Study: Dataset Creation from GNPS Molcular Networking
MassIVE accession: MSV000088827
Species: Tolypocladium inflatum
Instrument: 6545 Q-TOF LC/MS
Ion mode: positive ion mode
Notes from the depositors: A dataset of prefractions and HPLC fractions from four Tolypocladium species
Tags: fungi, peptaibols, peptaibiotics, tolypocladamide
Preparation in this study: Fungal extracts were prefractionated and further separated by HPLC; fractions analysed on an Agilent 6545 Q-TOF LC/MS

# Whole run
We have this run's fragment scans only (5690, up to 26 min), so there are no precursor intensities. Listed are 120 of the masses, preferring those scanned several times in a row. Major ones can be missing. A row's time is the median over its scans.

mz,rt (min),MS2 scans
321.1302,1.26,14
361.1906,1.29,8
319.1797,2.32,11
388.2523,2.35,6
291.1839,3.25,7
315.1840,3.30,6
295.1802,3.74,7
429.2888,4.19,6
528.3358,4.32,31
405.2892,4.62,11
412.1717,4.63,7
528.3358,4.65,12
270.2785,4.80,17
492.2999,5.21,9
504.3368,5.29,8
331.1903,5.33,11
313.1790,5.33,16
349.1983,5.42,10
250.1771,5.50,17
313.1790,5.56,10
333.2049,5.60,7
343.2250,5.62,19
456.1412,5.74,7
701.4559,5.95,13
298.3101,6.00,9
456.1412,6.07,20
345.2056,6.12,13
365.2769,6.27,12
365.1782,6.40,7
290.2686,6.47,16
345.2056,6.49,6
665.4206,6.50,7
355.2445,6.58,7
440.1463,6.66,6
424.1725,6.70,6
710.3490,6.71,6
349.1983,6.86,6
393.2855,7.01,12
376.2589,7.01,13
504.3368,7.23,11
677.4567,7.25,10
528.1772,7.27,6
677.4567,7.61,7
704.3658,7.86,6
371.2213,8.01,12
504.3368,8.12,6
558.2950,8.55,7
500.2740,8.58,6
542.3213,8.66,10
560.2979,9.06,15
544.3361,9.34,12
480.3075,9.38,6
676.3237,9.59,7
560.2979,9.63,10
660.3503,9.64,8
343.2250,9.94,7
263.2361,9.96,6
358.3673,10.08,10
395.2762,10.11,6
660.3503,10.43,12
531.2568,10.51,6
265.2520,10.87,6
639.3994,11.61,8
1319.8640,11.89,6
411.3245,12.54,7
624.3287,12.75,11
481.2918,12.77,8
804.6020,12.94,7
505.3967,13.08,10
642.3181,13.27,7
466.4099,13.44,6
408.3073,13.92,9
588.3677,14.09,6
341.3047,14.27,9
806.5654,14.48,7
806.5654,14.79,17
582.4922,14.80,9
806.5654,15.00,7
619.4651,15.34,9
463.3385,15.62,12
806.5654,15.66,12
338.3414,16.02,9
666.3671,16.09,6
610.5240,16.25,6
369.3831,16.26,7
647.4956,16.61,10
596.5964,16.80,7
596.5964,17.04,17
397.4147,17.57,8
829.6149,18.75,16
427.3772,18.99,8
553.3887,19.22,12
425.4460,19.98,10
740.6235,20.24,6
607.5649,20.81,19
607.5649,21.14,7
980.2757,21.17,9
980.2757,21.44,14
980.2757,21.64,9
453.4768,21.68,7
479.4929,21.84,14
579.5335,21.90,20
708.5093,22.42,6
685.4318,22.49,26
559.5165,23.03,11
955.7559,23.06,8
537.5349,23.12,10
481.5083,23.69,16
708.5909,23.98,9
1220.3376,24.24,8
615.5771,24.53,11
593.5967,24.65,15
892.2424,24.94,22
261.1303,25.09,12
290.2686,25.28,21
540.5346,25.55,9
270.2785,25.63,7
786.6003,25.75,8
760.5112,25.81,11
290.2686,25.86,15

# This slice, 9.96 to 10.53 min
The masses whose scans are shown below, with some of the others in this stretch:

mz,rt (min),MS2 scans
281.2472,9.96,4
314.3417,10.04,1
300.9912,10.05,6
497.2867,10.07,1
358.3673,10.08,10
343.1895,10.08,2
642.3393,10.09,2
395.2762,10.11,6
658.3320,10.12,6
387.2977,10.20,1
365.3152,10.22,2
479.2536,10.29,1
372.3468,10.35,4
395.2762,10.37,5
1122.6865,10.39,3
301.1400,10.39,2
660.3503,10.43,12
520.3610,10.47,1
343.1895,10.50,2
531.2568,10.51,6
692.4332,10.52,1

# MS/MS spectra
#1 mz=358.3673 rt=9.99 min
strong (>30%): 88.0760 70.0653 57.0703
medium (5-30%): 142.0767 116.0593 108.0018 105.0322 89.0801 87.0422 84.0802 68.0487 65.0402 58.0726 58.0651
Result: Composition C22H48NO2+; not identified further. A better scan would help confirm this.
Fragment ions:
  57.0703 C4H9+

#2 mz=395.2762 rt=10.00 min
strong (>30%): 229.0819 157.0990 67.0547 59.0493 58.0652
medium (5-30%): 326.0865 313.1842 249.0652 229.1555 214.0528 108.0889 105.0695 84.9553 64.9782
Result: By mass alone: 105.0695 C8H9+, 67.0547 C5H7+, 59.0493 C3H7O+, 58.0652 C3H8N+.

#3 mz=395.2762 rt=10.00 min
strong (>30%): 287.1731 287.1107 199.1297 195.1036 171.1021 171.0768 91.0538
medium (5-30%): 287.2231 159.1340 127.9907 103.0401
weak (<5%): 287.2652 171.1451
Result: By mass alone: 171.1021 C9H15O3+, 171.0768 C7H11N2O3+, 91.0538 C7H7+.

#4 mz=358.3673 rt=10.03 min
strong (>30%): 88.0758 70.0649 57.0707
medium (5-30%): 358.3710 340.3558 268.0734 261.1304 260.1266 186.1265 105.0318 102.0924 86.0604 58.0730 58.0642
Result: Composition C22H48NO2+; not identified further. Likely class: Fatty Acyls. A better scan would help confirm this.
Fragment ions:
  358.3710 C22H48NO2+ (precursor)
  57.0707 C4H9+

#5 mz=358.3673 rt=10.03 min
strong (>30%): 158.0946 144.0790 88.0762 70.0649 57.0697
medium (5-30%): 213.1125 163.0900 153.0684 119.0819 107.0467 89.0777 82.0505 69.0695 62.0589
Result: Ion C22H48NO2+, likely [M+H]+ of C22H47NO2; structure open.

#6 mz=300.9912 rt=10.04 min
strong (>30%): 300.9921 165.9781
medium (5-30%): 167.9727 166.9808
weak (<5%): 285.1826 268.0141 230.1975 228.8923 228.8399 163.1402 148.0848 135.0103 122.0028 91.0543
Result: Ion C14H9N2S3+, likely [M+H]+ of C14H8N2S3; structure open. A better scan would help confirm this.
Fragment ions:
  300.9921 C14H9N2S3+ (precursor)
  165.9781 C7H4NS2+

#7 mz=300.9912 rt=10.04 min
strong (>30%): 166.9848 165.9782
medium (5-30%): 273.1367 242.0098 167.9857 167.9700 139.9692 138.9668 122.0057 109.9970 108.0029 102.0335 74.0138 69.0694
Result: Ion C14H9N2S3+, likely [M+H]+ of C14H8N2S3; structure open. Likely class: Benzothiazoles.
Possible structures for C14H8N2S3 [M+H]+ (probability):
  0.33 2-(1,3-benzothiazol-2-ylsulfanyl)-1,3-benzothiazole, c1ccc2sc(Sc3nc4ccccc4s3)nc2c1
  0.06 2-[(2-cyanophenyl)trisulfanyl]benzonitrile, N#Cc1ccccc1SSSc1ccccc1C#N
  0.61 other
Fragment ions:
  242.0098 C13H8NS2+ loss of CHNS
  165.9782 C7H4NS2+
  122.0057 C6H4NS+
  108.0029 C6H4S+•
  102.0335 C7H4N+

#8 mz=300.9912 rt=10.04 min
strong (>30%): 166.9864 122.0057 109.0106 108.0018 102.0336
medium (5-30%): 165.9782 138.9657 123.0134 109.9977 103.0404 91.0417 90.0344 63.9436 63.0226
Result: Ion C14H9N2S3+, likely [M+H]+ of C14H8N2S3; structure open.
Possible structures for C14H8N2S3 [M+H]+ (probability):
  0.11 2-(1,3-benzothiazol-2-ylsulfanyl)-1,3-benzothiazole, c1ccc2sc(Sc3nc4ccccc4s3)nc2c1
  0.06 N#CC(=Cc1cccs1)Sc1nc2ccccc2s1
  0.04 2-(1,2-benzothiazol-3-ylsulfanyl)-1,3-benzothiazole, c1ccc2sc(Sc3nsc4ccccc34)nc2c1
  0.79 other
Fragment ions:
  166.9864 C7H5NS2+•
  165.9782 C7H4NS2+
  123.0134 C6H5NS+•
  122.0057 C6H4NS+
  109.0106 C6H5S+
  102.0336 C7H4N+
  91.0417 C6H5N+•
  90.0344 C6H4N+
  63.0226 C5H3+

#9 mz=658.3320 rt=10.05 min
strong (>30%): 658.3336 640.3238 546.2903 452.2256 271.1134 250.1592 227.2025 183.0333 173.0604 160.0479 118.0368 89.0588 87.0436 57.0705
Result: Best formula C33H42F3N7O4 as [M+H]+; not identified further.
Fragment ions:
  658.3336 C33H43F3N7O4+ (precursor)
  640.3238 C33H41F3N7O3+ loss of H2O
  87.0436 C4H7O2+
  57.0705 C4H9+

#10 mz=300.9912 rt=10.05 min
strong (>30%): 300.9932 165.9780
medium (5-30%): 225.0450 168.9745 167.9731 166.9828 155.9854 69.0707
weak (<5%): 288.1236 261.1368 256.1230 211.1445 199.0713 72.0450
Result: Composition C14H9N2S3+; not identified further. A better scan would help confirm this.

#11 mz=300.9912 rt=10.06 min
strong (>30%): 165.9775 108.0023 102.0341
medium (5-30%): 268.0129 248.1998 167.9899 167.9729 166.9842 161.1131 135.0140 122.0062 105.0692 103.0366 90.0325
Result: Ion C14H9N2S3+, likely [M+H]+ of C14H8N2S3; structure open. A better scan would help confirm this.
Fragment ions:
  165.9775 C7H4NS2+
  135.0140 C7H5NS+•
  122.0062 C6H4NS+
  108.0023 C6H4S+•
  102.0341 C7H4N+

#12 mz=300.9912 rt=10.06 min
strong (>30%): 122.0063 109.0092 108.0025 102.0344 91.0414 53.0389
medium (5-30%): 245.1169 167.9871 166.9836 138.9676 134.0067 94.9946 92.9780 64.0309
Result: Ion C14H9N2S3+, likely [M+H]+ of C14H8N2S3; structure open.
Possible structures for C14H8N2S3 [M+H]+ (probability):
  0.29 N#CC(=Cc1cccs1)Sc1nc2ccccc2s1
  0.28 2-(1,3-benzothiazol-2-ylsulfanyl)-1,3-benzothiazole, c1ccc2sc(Sc3nc4ccccc4s3)nc2c1
  0.04 1-isothiocyanato-4-(4-isothiocyanatophenyl)sulfanylbenzene, S=C=Nc1ccc(Sc2ccc(N=C=S)cc2)cc1
  0.39 other
Fragment ions:
  134.0067 C7H4NS+
  122.0063 C6H4NS+
  108.0025 C6H4S+•
  102.0344 C7H4N+
  94.9946 C5H3S+
  91.0414 C6H5N+•
  64.0309 C5H4+•

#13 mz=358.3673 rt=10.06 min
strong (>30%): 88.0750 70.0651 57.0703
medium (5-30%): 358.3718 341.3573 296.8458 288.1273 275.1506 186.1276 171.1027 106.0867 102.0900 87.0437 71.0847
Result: Composition C22H48NO2+; not identified further. Likely class: Fatty Acyls. A better scan would help confirm this.
Fragment ions:
  358.3718 C22H48NO2+ (precursor)
  87.0437 C4H7O2+
  71.0847 C5H11+
  57.0703 C4H9+

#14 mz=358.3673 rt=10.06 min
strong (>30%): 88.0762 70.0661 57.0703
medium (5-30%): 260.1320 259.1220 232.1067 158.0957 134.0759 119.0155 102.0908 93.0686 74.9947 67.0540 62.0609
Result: Ion C22H48NO2+, likely [M+H]+ of C22H47NO2; structure open.
Possible structures (probability):
  0.13 Stearyldiethanolamine, CCCCCCCCCCCCCCCCCCN(CCO)CCO as [M+H]+
  0.03 behenic-acid, CCCCCCCCCCCCCCCCCCCCCC(=O)O as [M+NH4]+
  0.84 other
Fragment ions:
  102.0908 C5H12NO+
  88.0762 C4H10NO+
  70.0661 C4H8N+
  67.0540 C5H7+
  62.0609 C2H8NO+
  57.0703 C4H9+

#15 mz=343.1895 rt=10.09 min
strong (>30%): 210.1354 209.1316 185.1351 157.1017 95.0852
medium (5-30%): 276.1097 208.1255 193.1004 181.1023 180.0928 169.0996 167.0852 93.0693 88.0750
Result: By mass alone: 157.1017 C12H13+, 95.0852 C7H11+.

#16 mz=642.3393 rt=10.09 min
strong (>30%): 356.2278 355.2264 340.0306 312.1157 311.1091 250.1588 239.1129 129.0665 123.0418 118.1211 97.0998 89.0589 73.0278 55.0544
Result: By mass alone: 129.0665 C5H9N2O2+, 55.0544 C4H7+.

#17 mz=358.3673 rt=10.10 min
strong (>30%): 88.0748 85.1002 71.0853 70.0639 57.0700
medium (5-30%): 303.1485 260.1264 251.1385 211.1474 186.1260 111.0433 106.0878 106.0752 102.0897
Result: Ion C22H48NO2+, likely [M+H]+ of C22H47NO2; structure open.

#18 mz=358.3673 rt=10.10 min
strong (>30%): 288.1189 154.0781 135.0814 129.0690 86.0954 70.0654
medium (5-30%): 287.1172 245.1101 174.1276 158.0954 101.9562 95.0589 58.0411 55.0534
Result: Composition C22H48NO2+; not identified further.

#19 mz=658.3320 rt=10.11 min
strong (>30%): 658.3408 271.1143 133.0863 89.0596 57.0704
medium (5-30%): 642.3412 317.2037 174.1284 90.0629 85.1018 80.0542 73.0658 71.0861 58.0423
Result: Formula candidates: C34H48N3O10+, score 0.34. By mass alone: 174.1284 C12H16N+, 133.0863 C6H13O3+, 89.0596 C4H9O2+, 85.1018 C6H13+, 71.0861 C5H11+, 57.0704 C4H9+.

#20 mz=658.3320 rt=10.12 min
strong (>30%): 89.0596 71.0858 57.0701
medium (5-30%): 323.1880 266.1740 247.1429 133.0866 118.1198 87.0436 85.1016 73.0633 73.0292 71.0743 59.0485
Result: By mass alone: 133.0866 C6H13O3+, 89.0596 C4H9O2+, 87.0436 C4H7O2+, 85.1016 C6H13+, 73.0292 C3H5O2+, 71.0858 C5H11+, 57.0701 C4H9+.

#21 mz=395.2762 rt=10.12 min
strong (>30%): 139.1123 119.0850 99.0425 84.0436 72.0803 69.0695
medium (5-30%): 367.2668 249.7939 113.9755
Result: By mass alone: 139.1123 C9H15O+, 72.0803 C4H10N+, 69.0695 C5H9+.

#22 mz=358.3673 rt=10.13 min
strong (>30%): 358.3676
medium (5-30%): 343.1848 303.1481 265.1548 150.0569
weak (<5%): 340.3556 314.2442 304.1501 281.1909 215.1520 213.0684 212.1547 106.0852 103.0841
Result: Best ion formula, uncertain: C22H48NO2+.

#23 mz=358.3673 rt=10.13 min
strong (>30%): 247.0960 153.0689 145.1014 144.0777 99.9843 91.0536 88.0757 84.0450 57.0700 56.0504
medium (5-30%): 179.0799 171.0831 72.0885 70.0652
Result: Best ion formula, uncertain: C22H48NO2+.

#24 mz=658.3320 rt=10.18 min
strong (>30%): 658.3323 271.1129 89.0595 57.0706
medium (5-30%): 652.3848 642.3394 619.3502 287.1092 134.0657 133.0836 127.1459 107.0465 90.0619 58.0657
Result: By mass alone: 89.0595 C4H9O2+, 58.0657 C3H8N+, 57.0706 C4H9+.

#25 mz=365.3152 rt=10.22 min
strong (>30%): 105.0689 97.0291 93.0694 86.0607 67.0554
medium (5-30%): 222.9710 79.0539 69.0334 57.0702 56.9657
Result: Best ion formula, uncertain: C22H41N2O2+.
Fragment ions:
  97.0291 C5H5O2+
  93.0694 C7H9+
  86.0607 C4H8NO+
  79.0539 C6H7+
  69.0334 C4H5O+
  57.0702 C4H9+

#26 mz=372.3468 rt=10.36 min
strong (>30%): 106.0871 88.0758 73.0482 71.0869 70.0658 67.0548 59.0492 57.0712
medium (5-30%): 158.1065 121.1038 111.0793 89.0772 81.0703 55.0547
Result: Composition C22H46NO3+; not identified further. Likely class: Fatty Acyls.
Possible structures for C22H45NO3 [M+H]+ (probability):
  0.13 N,N-bis(2-hydroxyethyl)octadecanamide, CCCCCCCCCCCCCCCCCC(=O)N(CCO)CCO
  0.87 other
Fragment ions:
  106.0871 C4H12NO2+
  88.0758 C4H10NO+
  81.0703 C6H9+
  70.0658 C4H8N+
  67.0548 C5H7+
  59.0492 C3H7O+
  55.0547 C4H7+

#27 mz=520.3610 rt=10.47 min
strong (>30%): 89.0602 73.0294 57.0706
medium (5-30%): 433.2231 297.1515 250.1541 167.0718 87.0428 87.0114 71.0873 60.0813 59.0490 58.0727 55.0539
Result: Best ion formula, uncertain: C30H50NO6+.
Fragment ions:
  73.0294 C3H5O2+
  60.0813 C3H10N+
  59.0490 C3H7O+
  57.0706 C4H9+
  55.0539 C4H7+

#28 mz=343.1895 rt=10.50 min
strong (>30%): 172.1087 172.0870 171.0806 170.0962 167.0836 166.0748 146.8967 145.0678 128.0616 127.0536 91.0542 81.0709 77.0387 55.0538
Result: Composition C21H27O4+; not identified further.
Fragment ions:
  171.0806 C12H11O+
  128.0616 C10H8+•
  127.0536 C10H7+
  91.0542 C7H7+
  81.0709 C6H9+
  77.0387 C6H5+
  55.0538 C4H7+

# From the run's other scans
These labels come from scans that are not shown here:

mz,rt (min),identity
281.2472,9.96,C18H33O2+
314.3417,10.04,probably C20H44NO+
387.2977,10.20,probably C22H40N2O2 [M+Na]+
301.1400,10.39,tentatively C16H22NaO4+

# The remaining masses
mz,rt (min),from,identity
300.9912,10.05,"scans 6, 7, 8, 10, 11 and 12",probably C14H8N2S3 [M+H]+
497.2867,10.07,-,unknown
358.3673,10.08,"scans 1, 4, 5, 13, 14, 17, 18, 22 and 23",probably C22H47NO2 [M+H]+
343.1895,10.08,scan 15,unknown
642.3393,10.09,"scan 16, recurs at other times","unknown (perhaps background, or a peak's tail)"
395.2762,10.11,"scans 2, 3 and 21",unknown
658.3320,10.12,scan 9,probably C33H42F3N7O4 [M+H]+
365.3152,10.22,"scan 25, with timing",probably [M+H]+ of the molecule that gives 387.2977 (C22H40N2O2)
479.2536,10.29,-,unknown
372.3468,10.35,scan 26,C22H46NO3+
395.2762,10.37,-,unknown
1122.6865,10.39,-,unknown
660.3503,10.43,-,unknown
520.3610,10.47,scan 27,tentatively C30H50NO6+
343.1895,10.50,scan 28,C21H27O4+
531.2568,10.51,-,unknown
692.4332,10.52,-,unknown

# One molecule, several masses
- At 10.20 min, 2 masses probably come from one molecule, C22H40N2O2: 387.2977 [M+Na]+ and 365.3152 [M+H]+.